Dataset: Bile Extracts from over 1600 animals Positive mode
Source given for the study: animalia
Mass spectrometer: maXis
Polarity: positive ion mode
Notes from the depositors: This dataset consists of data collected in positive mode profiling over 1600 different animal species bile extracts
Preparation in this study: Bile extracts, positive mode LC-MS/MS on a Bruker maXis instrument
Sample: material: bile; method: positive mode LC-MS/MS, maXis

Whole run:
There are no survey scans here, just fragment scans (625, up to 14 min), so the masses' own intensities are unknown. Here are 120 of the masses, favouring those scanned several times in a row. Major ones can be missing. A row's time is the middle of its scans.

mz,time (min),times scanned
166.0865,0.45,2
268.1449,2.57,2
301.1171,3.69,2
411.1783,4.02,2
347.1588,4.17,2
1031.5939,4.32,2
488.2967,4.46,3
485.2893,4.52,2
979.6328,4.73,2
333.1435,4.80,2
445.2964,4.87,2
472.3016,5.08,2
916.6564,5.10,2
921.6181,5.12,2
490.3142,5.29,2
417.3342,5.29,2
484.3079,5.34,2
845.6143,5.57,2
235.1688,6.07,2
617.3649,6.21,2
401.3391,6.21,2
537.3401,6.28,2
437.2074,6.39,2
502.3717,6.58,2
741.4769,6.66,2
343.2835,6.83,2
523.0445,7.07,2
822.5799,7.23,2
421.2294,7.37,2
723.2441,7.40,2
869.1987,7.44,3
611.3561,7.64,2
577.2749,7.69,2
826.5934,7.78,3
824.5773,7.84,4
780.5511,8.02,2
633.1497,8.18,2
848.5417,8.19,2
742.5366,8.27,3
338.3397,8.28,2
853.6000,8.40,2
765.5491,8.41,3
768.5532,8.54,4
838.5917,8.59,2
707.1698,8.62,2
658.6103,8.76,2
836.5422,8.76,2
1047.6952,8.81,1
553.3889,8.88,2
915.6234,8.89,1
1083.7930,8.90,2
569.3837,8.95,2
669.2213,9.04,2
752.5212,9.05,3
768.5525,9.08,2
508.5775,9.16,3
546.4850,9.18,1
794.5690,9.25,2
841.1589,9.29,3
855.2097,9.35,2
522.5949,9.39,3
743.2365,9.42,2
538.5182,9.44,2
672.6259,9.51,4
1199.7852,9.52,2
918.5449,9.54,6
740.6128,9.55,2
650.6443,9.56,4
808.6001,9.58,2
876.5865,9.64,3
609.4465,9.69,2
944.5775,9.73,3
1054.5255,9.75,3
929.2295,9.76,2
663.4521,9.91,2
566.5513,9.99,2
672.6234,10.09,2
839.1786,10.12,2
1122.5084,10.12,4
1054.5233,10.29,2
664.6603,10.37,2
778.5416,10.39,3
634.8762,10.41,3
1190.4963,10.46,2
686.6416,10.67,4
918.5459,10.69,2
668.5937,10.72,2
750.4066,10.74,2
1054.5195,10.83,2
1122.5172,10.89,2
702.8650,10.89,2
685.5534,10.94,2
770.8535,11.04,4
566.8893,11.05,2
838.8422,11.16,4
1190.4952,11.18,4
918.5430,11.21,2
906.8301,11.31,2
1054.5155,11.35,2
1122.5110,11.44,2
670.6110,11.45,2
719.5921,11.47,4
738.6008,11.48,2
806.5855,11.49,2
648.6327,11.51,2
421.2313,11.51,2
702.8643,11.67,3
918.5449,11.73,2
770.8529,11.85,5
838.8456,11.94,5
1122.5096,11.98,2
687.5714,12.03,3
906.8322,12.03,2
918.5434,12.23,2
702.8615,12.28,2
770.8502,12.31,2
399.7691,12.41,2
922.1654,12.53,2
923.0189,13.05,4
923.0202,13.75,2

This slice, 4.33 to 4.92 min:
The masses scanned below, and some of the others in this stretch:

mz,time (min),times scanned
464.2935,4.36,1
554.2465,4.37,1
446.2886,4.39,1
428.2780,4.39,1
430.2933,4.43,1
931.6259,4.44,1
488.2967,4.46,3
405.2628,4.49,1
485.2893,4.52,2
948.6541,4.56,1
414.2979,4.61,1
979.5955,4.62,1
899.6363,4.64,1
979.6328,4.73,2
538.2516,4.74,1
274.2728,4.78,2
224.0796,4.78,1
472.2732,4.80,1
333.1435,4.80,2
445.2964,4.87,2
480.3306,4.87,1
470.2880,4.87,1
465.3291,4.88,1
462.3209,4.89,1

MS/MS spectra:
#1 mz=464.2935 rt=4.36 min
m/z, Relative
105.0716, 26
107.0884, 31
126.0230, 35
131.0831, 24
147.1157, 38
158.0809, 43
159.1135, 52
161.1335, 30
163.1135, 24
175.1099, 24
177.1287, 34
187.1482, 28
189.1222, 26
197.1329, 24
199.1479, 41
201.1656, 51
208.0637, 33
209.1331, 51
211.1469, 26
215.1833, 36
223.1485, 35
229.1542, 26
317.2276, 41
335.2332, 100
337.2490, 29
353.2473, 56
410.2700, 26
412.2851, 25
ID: Tentative formulas, best first: C25H42N3O3S+ 0.12.

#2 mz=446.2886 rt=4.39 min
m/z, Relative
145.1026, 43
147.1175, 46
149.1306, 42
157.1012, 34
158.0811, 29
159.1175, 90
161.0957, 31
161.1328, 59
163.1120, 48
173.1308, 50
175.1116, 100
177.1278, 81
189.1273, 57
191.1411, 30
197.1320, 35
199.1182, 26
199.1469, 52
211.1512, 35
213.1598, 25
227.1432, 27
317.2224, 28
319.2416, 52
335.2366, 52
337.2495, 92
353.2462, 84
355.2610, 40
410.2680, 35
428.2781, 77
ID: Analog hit: glycohyocholic acid | CC(CCC(=O)NCC(=O)O)C1CCC2C3C(O)C(O)C4CC(O)CCC4(C)C3CCC12C | [M+H-H2O]+ | delta -2.0157 | -H2. That gives C26H40NO5+. The formula is firmer than the structure.
Assigned peaks: 428.2781 C26H38NO4+ loss of H2O; 410.2680 C26H36NO3+ loss of 2 H2O; 355.2610 C24H35O2+ loss of C2H5NO3; 353.2462 C24H33O2+ loss of C2H7NO3; 337.2495 C24H33O+; 335.2366 C24H31O+; 319.2416 C24H31+; 227.1432 C16H19O+; 199.1469 C15H19+; 197.1320 C15H17+; 191.1411 C13H19O+; 189.1273 C13H17O+; 177.1278 C12H17O+; 175.1116 C12H15O+; 173.1308 C13H17+; 163.1120 C11H15O+; 161.1328 C12H17+; 161.0957 C11H13O+; 159.1175 C12H15+; 158.0811 C7H12NO3+; 157.1012 C12H13+; 147.1175 C11H15+

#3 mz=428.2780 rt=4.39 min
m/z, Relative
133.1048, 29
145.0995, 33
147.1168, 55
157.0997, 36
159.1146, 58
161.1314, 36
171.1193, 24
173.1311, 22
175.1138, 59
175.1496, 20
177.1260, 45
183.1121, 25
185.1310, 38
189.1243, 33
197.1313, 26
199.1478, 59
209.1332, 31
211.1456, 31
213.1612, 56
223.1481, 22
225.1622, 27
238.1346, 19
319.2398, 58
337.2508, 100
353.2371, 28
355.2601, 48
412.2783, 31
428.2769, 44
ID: The ion is C26H38NO4+. Estimated probability 0.94. Likely class: Steroids and steroid derivatives.
Assigned peaks: 428.2769 C26H38NO4+ (precursor); 355.2601 C24H35O2+ loss of C2H3NO2; 337.2508 C24H33O+ loss of C2H5NO3; 319.2398 C24H31+; 225.1622 C17H21+; 223.1481 C17H19+; 209.1332 C16H17+; 199.1478 C15H19+; 197.1313 C15H17+; 185.1310 C14H17+; 177.1260 C12H17O+; 173.1311 C13H17+; 161.1314 C12H17+; 157.0997 C12H13+; 147.1168 C11H15+; 145.0995 C11H13+

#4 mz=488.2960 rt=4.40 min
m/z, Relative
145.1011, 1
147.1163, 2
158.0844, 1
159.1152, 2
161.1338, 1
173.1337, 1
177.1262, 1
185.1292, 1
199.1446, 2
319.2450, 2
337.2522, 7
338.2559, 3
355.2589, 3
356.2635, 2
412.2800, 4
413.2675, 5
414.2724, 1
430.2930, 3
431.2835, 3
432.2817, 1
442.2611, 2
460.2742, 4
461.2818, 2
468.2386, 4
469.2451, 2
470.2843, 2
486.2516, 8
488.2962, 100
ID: The ion is C26H43NNaO6+. Estimated probability 0.93.
Assigned peaks: 488.2962 C26H43NNaO6+ (precursor); 470.2843 C26H41NNaO5+ loss of H2O; 412.2800 C24H39NNaO3+ loss of C2H4O3; 355.2589 C22H36NaO2+; 319.2450 C17H35O5+; 173.1337 C13H17+; 147.1163 C11H15+; 145.1011 C11H13+

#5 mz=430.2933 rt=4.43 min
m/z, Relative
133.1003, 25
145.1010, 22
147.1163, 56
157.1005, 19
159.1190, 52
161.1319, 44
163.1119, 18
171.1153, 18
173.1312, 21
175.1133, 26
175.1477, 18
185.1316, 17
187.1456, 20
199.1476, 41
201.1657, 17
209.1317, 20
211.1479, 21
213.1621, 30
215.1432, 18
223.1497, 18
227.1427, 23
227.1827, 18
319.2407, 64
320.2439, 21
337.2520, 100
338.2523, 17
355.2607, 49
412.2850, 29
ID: The ion is C26H40NO4+. Estimated probability 1.00.
Assigned peaks: 412.2850 C26H38NO3+ loss of H2O; 355.2607 C24H35O2+ loss of C2H5NO2; 337.2520 C24H33O+ loss of C2H7NO3; 319.2407 C24H31+; 227.1427 C16H19O+; 223.1497 C17H19+; 215.1432 C15H19O+; 213.1621 C16H21+; 211.1479 C16H19+; 209.1317 C16H17+; 199.1476 C15H19+; 185.1316 C14H17+; 175.1477 C13H19+; 173.1312 C13H17+; 171.1153 C13H15+; 163.1119 C11H15O+; 161.1319 C12H17+; 157.1005 C12H13+; 147.1163 C11H15+; 145.1010 C11H13+; 133.1003 C10H13+

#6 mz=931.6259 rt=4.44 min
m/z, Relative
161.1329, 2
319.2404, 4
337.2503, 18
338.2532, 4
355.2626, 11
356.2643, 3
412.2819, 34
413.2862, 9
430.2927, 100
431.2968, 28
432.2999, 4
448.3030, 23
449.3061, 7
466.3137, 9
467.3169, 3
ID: The ion is C52H87N2O12+. Estimated probability 1.00.
Assigned peaks: 430.2927 C26H40NO4+; 412.2819 C26H38NO3+; 355.2626 C24H35O2+

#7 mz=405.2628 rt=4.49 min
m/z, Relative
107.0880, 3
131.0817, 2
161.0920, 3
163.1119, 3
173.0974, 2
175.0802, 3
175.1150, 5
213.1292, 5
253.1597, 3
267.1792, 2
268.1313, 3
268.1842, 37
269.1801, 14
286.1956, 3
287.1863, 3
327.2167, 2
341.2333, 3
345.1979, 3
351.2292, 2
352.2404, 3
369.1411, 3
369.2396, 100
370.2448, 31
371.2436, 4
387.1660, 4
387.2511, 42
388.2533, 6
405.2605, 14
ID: Likely formula C24H36O5 ([M+H]+, ion C24H37O5+). Estimated probability 0.80. Likely class: Steroids and steroid derivatives.
Assigned peaks: 405.2605 C24H37O5+ (precursor); 387.2511 C24H35O4+ loss of H2O; 369.2396 C24H33O3+ loss of 2 H2O

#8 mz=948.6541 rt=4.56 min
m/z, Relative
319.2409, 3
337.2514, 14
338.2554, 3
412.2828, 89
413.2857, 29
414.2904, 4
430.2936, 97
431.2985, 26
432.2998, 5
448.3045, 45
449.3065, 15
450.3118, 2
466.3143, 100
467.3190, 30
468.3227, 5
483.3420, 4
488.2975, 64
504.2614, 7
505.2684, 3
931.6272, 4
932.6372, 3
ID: Best ion formula, uncertain: C52H90N3O12+. This ion alone may not settle the call. Estimated probability 0.70.
Assigned peaks: 931.6272 C52H87N2O12+ loss of NH3; 337.2514 C24H33O+

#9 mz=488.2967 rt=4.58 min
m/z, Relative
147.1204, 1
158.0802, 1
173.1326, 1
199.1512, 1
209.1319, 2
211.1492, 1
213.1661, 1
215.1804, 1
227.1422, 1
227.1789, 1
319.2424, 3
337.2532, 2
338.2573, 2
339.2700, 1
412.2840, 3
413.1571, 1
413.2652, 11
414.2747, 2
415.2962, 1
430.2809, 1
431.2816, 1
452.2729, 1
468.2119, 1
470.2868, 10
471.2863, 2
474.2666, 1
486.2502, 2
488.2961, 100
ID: The ion is C26H43NNaO6+. Estimated probability 1.00. Likely class: Steroids and steroid derivatives.
Assigned peaks: 488.2961 C26H43NNaO6+ (precursor); 470.2868 C26H41NNaO5+ loss of H2O; 431.2816 C26H39O5+; 413.2652 C24H38NaO4+ loss of C2H5NO2; 339.2700 C24H35O+; 337.2532 C24H33O+; 319.2424 C24H31+; 227.1789 C17H23+; 215.1804 C16H23+; 211.1492 C16H19+; 209.1319 C16H17+; 173.1326 C13H17+; 158.0802 C7H12NO3+

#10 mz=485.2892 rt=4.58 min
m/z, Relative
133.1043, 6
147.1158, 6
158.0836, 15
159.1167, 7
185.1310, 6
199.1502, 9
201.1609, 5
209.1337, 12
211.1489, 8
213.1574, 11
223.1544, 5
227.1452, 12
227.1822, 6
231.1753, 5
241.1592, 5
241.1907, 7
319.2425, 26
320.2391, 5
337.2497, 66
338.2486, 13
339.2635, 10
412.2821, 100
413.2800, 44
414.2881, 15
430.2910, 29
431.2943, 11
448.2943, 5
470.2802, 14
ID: Best ion formula, uncertain: C27H42NaO6+. This ion alone may not settle the call. Estimated probability 0.55.
Assigned peaks: 339.2635 C22H36NaO+; 319.2425 C24H31+; 241.1592 C17H21O+; 231.1753 C16H23O+; 223.1544 C10H23O5+; 211.1489 C16H19+; 209.1337 C16H17+; 159.1167 C12H15+; 147.1158 C11H15+

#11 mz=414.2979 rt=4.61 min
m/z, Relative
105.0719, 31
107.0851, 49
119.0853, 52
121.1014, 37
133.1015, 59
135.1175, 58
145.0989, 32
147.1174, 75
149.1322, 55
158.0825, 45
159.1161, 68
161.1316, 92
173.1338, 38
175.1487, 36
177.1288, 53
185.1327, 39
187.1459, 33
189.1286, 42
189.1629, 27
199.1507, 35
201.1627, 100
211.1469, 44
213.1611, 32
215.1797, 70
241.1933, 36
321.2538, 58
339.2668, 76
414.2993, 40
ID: The ion is C26H40NO3+. Estimated probability 1.00.
Assigned peaks: 414.2993 C26H40NO3+ (precursor); 339.2668 C24H35O+ loss of C2H5NO2; 241.1933 C18H25+; 215.1797 C16H23+; 211.1469 C16H19+; 201.1627 C15H21+; 189.1629 C14H21+; 189.1286 C13H17O+; 185.1327 C14H17+; 175.1487 C13H19+; 173.1338 C13H17+; 161.1316 C12H17+; 159.1161 C12H15+; 149.1322 C11H17+; 147.1174 C11H15+; 135.1175 C10H15+; 133.1015 C10H13+; 121.1014 C9H13+; 119.0853 C9H11+; 107.0851 C8H11+

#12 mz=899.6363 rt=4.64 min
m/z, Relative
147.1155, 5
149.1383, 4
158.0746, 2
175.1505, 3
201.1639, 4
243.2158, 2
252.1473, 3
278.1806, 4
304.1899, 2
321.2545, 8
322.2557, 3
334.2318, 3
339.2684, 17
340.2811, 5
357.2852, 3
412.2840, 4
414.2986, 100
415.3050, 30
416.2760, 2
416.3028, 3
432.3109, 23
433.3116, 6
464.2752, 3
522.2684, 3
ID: The ion is C52H87N2O10+. Estimated probability 1.00. Likely class: Steroids and steroid derivatives.
Assigned peaks: 432.3109 C26H42NO4+; 414.2986 C26H40NO3+; 412.2840 C26H38NO3+; 340.2811 C20H38NO3+; 339.2684 C24H35O+; 201.1639 C15H21+; 147.1155 C11H15+

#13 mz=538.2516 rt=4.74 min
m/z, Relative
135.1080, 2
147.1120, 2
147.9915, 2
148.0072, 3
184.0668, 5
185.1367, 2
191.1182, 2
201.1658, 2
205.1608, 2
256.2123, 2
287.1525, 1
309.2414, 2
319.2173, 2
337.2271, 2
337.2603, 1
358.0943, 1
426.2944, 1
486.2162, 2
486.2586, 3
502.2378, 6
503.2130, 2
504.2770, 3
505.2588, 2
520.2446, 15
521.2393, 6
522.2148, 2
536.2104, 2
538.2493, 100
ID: Neutral losses: H2O to 520.2446, H2O + NH3 to 503.2130.

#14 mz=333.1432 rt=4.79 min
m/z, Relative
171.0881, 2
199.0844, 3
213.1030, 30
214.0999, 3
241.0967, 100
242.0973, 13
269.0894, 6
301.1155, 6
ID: Likely formula C17H20N2O5 ([M+H]+, ion C17H21N2O5+). Estimated probability 0.95.
Assigned peaks: 301.1155 C16H17N2O4+ loss of CH4O; 269.0894 C15H13N2O3+; 241.0967 C14H13N2O2+ loss of C3H8O3; 213.1030 C13H13N2O+
Candidates for C17H20N2O5 [M+H]+, with the chance of each: COC(=O)C=C(Nc1cccc(N2CCCC2=O)c1C)C(=O)OC (6%); COC(=O)C=C(Nc1ccc(C)c(N2CCCC2=O)c1)C(=O)OC (5%); COC(=O)C1=C(C(C)=O)N2N=CC3=C(CCCC3)C2C1C(=O)OC (4%); COC(=O)C=C(Nc1cc(N2CCCC2=O)ccc1C)C(=O)OC (4%); none of these (81%)

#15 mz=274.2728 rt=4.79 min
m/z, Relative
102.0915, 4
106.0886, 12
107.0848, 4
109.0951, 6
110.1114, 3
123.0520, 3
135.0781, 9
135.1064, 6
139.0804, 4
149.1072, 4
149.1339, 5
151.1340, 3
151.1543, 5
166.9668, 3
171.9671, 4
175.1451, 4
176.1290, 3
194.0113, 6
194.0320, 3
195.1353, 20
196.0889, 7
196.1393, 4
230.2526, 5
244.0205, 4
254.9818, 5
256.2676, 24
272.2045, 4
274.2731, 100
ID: Best ion formula, uncertain: C16H36NO2+.

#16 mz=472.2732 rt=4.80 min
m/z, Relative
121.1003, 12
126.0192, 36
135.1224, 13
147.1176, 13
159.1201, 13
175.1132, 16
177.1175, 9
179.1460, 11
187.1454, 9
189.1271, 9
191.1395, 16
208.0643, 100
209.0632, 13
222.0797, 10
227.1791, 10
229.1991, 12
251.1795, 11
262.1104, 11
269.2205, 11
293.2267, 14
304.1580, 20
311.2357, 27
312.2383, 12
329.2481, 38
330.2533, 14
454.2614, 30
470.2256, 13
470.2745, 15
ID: Best ion formula, uncertain: C24H42NO6S+. Estimated probability 0.58.
Assigned peaks: 454.2614 C24H40NO5S+ loss of H2O; 311.2357 C22H31O+; 304.1580 C14H26NO4S+; 262.1104 C11H20NO4S+; 251.1795 C19H23+; 229.1991 C14H29S+; 227.1791 C17H23+; 222.0797 C8H16NO4S+; 209.0632 C11H13O2S+; 208.0643 C7H14NO4S+; 189.1271 C13H17O+; 175.1132 C9H19OS+; 159.1201 C9H19S+; 147.1176 C11H15+; 126.0192 C5H4NO3+; 121.1003 C9H13+

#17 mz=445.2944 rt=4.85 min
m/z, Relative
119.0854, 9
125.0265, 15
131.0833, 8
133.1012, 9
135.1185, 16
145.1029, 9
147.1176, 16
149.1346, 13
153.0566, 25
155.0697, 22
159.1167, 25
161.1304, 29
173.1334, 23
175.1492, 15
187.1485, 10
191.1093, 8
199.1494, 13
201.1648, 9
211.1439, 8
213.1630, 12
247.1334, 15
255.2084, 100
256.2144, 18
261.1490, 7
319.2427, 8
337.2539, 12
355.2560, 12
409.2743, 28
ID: Likely formula C27H40O5 ([M+H]+, ion C27H41O5+). Estimated probability 0.83.
Assigned peaks: 409.2743 C27H37O3+ loss of 2 H2O; 337.2539 C24H33O+; 319.2427 C24H31+; 261.1490 C16H21O3+; 255.2084 C19H27+; 247.1334 C15H19O3+; 213.1630 C16H21+; 201.1648 C15H21+; 199.1494 C15H19+; 187.1485 C14H19+; 175.1492 C13H19+; 173.1334 C13H17+; 159.1167 C12H15+; 155.0697 C8H11O3+; 147.1176 C11H15+; 133.1012 C10H13+; 119.0854 C9H11+
Candidates for C27H40O5 [M+H]+, with the chance of each: Cc1c(O)cc(C(C)C2CCC3C4C(O)CC5CC(O)CCC5(C)C4CCC23C)oc1=O (in silico) (15%); Cc1c(O)cc(C(C)C2CCC3C4CC(O)C5CC(O)CCC5(C)C4CCC23C)oc1=O (in silico) (5%); none of these (80%)

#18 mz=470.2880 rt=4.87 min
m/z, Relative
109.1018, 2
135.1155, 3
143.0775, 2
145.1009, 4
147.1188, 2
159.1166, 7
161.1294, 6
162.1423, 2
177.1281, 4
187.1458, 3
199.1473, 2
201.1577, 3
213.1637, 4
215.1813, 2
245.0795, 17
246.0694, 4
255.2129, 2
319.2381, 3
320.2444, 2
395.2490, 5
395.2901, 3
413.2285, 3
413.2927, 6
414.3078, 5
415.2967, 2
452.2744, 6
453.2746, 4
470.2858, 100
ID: Best ion formula, uncertain: C26H41NNaO5+. This scan alone may not settle the call. Estimated probability 0.87.
Assigned peaks: 470.2858 C26H41NNaO5+ (precursor); 452.2744 C26H39NNaO4+ loss of H2O; 413.2285 C23H34NaO5+ loss of C3H7N; 395.2901 C25H40NaO2+ loss of CHNO3; 320.2444 C16H34NO5+; 213.1637 C16H21+; 199.1473 C15H19+; 177.1281 C12H17O+; 159.1166 C12H15+; 145.1009 C11H13+; 109.1018 C8H13+

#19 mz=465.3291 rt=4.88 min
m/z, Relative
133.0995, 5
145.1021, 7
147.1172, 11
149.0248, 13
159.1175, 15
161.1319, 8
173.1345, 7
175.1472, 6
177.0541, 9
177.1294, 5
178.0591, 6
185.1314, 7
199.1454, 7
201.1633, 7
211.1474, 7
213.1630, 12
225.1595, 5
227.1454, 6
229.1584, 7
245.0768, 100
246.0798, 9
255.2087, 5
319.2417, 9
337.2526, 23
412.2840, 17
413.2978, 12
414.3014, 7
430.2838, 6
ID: Best ion formula, uncertain: C26H45N2O5+. This ion alone may not settle the call. Estimated probability 0.87.
Assigned peaks: 413.2978 C22H41N2O5+ loss of C4H4; 412.2840 C26H38NO3+ loss of 2 H2O + NH3; 337.2526 C24H33O+; 319.2417 C24H31+; 229.1584 C16H21O+; 225.1595 C12H21N2O2+; 213.1630 C16H21+; 211.1474 C16H19+; 201.1633 C15H21+; 199.1454 C10H19N2O2+; 185.1314 C14H17+; 177.0541 C10H9O3+; 175.1472 C13H19+; 161.1319 C12H17+; 159.1175 C12H15+; 147.1172 C11H15+; 145.1021 C11H13+; 133.0995 C10H13+

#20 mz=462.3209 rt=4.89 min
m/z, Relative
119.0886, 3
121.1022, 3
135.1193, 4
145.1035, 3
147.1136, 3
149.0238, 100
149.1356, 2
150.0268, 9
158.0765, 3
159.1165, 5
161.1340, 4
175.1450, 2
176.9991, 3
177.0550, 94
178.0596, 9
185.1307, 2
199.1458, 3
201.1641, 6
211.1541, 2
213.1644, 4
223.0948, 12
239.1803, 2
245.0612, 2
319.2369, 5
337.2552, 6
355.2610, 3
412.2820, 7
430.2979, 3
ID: Best ion formula, uncertain: C27H44NO5+. Estimated probability 0.52.
Assigned peaks: 412.2820 C26H38NO3+; 337.2552 C24H33O+; 223.0948 C12H15O4+; 213.1644 C16H21+; 201.1641 C15H21+; 177.0550 C10H9O3+; 159.1165 C12H15+; 149.0238 C8H5O3+

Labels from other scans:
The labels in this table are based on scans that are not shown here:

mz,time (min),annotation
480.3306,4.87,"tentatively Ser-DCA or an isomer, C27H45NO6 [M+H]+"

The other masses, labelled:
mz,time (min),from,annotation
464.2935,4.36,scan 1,unassigned
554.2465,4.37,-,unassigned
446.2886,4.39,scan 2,C26H40NO5+
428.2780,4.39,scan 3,C26H38NO4+
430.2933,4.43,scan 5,C26H40NO4+
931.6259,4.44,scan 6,C52H87N2O12+
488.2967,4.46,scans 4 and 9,C26H43NNaO6+
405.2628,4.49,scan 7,probably C24H36O5 [M+H]+
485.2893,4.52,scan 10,tentatively C27H42NaO6+
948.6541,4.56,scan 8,tentatively C52H90N3O12+
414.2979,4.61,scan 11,C26H40NO3+
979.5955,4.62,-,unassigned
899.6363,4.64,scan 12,C52H87N2O10+
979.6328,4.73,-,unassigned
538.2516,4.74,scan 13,unassigned
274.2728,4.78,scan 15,tentatively C16H36NO2+
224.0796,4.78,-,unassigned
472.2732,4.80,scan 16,tentatively C24H42NO6S+
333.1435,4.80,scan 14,probably C17H20N2O5 [M+H]+
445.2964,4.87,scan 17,probably C27H40O5 [M+H]+
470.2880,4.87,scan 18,tentatively C26H41NNaO5+
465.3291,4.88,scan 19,tentatively C26H45N2O5+
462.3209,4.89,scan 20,tentatively C27H44NO5+